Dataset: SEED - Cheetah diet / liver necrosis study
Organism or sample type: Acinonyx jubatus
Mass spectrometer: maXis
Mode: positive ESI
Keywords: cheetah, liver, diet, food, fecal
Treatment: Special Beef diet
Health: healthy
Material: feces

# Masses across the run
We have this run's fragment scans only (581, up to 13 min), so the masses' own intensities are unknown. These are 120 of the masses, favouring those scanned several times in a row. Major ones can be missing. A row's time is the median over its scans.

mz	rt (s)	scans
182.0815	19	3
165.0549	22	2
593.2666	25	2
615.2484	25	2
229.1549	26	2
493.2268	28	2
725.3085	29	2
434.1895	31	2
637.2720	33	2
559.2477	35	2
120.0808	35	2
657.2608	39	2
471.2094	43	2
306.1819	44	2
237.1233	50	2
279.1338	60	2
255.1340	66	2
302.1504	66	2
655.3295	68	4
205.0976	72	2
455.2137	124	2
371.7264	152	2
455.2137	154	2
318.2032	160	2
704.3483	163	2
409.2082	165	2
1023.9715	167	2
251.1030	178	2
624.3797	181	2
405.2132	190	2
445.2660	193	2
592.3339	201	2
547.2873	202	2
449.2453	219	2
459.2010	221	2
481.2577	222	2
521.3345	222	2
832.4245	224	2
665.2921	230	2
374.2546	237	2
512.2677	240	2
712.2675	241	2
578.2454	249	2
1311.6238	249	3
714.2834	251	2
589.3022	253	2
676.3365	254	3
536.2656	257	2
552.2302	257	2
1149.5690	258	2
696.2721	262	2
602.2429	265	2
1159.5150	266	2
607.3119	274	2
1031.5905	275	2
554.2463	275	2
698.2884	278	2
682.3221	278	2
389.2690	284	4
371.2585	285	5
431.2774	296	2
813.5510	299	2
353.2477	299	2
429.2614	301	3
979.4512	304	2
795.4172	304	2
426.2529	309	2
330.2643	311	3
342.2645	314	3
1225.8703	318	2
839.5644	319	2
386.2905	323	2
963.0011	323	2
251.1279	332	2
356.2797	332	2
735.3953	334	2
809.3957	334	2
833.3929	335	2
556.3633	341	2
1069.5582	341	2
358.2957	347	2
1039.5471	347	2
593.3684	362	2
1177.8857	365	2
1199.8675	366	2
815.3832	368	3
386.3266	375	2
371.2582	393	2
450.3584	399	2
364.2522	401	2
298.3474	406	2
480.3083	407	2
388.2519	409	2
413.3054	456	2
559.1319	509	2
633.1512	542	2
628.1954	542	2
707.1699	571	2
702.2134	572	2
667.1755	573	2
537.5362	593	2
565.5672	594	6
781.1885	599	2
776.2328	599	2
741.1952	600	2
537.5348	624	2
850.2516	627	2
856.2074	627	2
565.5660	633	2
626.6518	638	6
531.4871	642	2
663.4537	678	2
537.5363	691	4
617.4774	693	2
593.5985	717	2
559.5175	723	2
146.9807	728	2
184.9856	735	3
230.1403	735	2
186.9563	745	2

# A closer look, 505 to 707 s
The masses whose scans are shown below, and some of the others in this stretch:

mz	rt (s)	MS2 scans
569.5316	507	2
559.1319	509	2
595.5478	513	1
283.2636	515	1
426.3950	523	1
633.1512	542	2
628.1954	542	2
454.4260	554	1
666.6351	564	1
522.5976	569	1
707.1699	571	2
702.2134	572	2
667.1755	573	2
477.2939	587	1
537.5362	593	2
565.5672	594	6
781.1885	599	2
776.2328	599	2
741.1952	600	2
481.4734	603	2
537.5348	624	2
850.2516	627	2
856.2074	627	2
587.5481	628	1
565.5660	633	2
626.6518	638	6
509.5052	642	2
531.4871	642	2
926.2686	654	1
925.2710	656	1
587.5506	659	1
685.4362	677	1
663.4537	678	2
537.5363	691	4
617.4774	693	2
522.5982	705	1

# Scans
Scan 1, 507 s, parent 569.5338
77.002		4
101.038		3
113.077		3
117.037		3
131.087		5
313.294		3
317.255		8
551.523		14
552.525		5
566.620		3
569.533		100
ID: Reads as inorganic or metal-containing ion. This scan alone may not settle the call. Estimated probability 0.78.

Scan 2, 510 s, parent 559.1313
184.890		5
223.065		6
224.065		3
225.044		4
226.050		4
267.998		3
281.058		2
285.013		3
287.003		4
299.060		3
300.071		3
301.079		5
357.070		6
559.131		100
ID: Reads as siloxane background ion. This scan alone may not settle the call. Estimated probability 0.93.

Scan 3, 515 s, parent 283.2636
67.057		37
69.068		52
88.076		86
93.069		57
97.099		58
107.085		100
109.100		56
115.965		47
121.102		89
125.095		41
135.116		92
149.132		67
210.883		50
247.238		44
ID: Ion C18H35O2+, likely [M+H]+ of C18H34O2; structure open.

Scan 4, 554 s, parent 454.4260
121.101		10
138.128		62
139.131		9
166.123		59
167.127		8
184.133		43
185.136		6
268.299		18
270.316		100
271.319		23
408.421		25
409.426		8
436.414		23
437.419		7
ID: Tentatively 10-(octadecylamino)-10-oxodecanoic acid, CCCCCCCCCCCCCCCCCCNC(=O)CCCCCCCCC(=O)O or a related isomer (C28H55NO3, [M+H]+). Estimated probability 0.69. Class: Fatty Acyls.
Peak assignments:
- 436.414 C28H54NO2+
- 408.421 C27H54NO+
- 270.316 C18H40N+
- 184.133 C10H18NO2+
- 166.123 C10H16NO+
- 138.128 C9H16N+
- 121.101 C9H13+

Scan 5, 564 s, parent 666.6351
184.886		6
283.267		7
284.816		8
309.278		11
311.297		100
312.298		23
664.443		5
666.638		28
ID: Reads as siloxane background ion. This scan alone may not settle the call. Estimated probability 0.93.

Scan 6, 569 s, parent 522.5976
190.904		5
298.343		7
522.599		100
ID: Best ion formula, uncertain: C36H76N+. This scan alone may not settle the call.

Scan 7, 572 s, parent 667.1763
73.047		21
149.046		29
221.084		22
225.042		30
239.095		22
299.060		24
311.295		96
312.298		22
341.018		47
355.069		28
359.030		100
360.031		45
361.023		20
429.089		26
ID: Reads as siloxane background ion. Estimated probability 0.95.

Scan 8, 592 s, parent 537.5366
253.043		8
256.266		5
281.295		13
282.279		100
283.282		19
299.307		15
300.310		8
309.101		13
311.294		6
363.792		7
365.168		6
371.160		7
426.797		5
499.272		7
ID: Tentatively N-[2-(hexadecanoylamino)ethyl]hexadecanamide, CCCCCCCCCCCCCCCC(=O)NCCNC(=O)CCCCCCCCCCCCCCC or a related isomer (C34H68N2O2, [M+H]+). This scan alone may not settle the call. Estimated probability 0.56.
Peak assignments:
- 311.294 C20H39O2+
- 299.307 C18H39N2O+
- 282.279 C18H36NO+
- 281.295 C18H37N2+

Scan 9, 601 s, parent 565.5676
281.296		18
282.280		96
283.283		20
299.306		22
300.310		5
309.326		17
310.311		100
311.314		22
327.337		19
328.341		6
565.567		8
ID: [M+H]+ of C36H72N2O2; probably N-[2-(hexadecanoylamino)ethyl]octadecanamide, CCCCCCCCCCCCCCCCCC(=O)NCCNC(=O)CCCCCCCCCCCCCCC or a near isomer. Estimated probability 0.73. Class: Fatty Acyls.
Peak assignments:
- 565.567 precursor
- 327.337 C20H43N2O+
- 310.311 C20H40NO+
- 309.326 C20H41N2+
- 299.306 C18H39N2O+
- 282.280 C18H36NO+
- 281.296 C18H37N2+

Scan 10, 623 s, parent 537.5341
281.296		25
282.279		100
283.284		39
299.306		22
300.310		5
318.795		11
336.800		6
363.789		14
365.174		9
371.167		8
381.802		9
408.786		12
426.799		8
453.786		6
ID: Tentatively N-[2-(hexadecanoylamino)ethyl]hexadecanamide, CCCCCCCCCCCCCCCC(=O)NCCNC(=O)CCCCCCCCCCCCCCC or a related isomer (C34H68N2O2, [M+H]+). Estimated probability 0.65. Class: Fatty Acyls.
Peak assignments:
- 299.306 C18H39N2O+
- 282.279 C18H36NO+
- 281.296 C18H37N2+

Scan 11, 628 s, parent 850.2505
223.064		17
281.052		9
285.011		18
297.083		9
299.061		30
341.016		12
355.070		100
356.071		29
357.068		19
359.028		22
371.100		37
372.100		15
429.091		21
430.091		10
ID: Reads as siloxane background ion. Estimated probability 0.95.

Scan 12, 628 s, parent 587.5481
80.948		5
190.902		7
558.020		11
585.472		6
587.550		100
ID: Reads as inorganic or metal-containing ion. This scan alone may not settle the call. Estimated probability 0.78.

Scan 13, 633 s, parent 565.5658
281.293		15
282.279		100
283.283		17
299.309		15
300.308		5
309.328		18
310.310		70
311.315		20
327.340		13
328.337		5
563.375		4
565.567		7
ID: Best ion formula, uncertain: C36H73N2O2+. The call may need more than this one scan. Estimated probability 0.83.
Candidates for C36H72N2O2 [M+H]+, with the chance of each:
- N-[2-(hexadecanoylamino)ethyl]octadecanamide, CCCCCCCCCCCCCCCCCC(=O)NCCNC(=O)CCCCCCCCCCCCCCC, p=0.11
- CCCCCCCCCCCCCCCC(=O)NCCN(CC)C(=O)CCCCCCCCCCCCCCC (in silico), p=0.05
- not listed, p=0.84
Peak assignments:
- 565.567 precursor
- 310.310 C20H40NO+
- 282.279 C18H36NO+

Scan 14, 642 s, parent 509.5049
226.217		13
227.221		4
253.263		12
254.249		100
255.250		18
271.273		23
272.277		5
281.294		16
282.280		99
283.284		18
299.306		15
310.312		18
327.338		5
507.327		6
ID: Tentatively N-[2-(tetradecanoylamino)ethyl]hexadecanamide, CCCCCCCCCCCCCCCC(=O)NCCNC(=O)CCCCCCCCCCCCC or a related isomer (C32H64N2O2, [M+H]+). Estimated probability 0.50. Class: Fatty Acyls.
Peak assignments:
- 327.338 C20H43N2O+
- 299.306 C18H39N2O+
- 282.280 C18H36NO+
- 254.249 C16H32NO+
- 226.217 C14H28NO+

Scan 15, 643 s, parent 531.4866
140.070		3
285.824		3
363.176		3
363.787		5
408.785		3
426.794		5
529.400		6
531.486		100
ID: Appears at about the same time as scan 14, and the two masses fit one molecule, C32H64N2O2, as [M+H]+ there and [M+Na]+ here. That would make the ion C32H64N2NaO2+.

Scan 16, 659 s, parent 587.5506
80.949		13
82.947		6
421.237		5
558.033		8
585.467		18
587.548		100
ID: Reads as inorganic or metal-containing ion. This scan alone may not settle the call. Estimated probability 0.78.

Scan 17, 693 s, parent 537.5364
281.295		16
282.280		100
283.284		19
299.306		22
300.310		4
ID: Tentatively N-[2-(hexadecanoylamino)ethyl]hexadecanamide, CCCCCCCCCCCCCCCC(=O)NCCNC(=O)CCCCCCCCCCCCCCC or a related isomer (C34H68N2O2, [M+H]+). Estimated probability 0.68. Class: Fatty Acyls.
Peak assignments:
- 299.306 C18H39N2O+
- 282.280 C18H36NO+
- 281.295 C18H37N2+

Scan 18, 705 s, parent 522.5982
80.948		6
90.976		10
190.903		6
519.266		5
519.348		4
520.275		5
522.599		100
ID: Best ion formula, uncertain: C36H76N+. This scan alone may not settle the call.

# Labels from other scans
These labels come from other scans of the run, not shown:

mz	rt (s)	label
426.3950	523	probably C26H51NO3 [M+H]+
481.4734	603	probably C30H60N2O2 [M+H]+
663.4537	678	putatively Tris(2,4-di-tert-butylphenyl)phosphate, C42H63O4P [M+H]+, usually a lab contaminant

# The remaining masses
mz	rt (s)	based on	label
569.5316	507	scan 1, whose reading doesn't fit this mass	no label
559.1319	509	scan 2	probably a siloxane background ion
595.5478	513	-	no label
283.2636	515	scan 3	probably C18H34O2 [M+H]+
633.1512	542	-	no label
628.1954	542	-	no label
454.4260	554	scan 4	tentatively 10-(octadecylamino)-10-oxodecanoic acid or an isomer, C28H55NO3 [M+H]+, usually a lab contaminant
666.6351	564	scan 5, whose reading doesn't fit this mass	no label
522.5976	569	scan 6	tentatively C36H76N+
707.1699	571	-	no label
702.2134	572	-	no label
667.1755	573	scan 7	probably a siloxane background ion
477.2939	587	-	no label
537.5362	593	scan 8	tentatively N-[2-(hexadecanoylamino)ethyl]hexadecanamide or an isomer, C34H68N2O2 [M+H]+, usually a lab contaminant
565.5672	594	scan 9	likely N-[2-(hexadecanoylamino)ethyl]octadecanamide or an isomer, C36H72N2O2 [M+H]+, usually a lab contaminant
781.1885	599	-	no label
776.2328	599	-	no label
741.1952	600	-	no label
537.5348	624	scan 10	tentatively N-[2-(hexadecanoylamino)ethyl]hexadecanamide or an isomer, C34H68N2O2 [M+H]+, usually a lab contaminant
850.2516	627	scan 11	probably a siloxane background ion
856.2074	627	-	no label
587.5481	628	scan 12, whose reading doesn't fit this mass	no label
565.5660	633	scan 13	tentatively C36H73N2O2+
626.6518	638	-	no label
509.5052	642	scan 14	tentatively N-[2-(tetradecanoylamino)ethyl]hexadecanamide or an isomer, C32H64N2O2 [M+H]+, usually a lab contaminant
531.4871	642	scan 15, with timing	probably [M+Na]+ of the molecule that gives 509.5052 (C32H64N2O2), usually a lab contaminant
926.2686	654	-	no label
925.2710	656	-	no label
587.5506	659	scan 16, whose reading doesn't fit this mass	no label
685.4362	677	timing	probably [M+Na]+ of the molecule that gives 663.4537 (putatively Tris(2,4-di-tert-butylphenyl)phosphate), usually a lab contaminant
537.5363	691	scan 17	tentatively N-[2-(hexadecanoylamino)ethyl]hexadecanamide or an isomer, C34H68N2O2 [M+H]+, usually a lab contaminant
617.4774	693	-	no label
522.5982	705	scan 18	tentatively C36H76N+

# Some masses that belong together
- At 642 s, 2 masses probably come from one molecule, tentatively N-[2-(tetradecanoylamino)ethyl]hexadecanamide or an isomer (C32H64N2O2), usually a lab contaminant: 509.5052 [M+H]+ and 531.4871 [M+Na]+.
- At 678 s, 2 masses probably come from one molecule, putatively Tris(2,4-di-tert-butylphenyl)phosphate (C42H63O4P), usually a lab contaminant: 663.4537 [M+H]+ and 685.4362 [M+Na]+.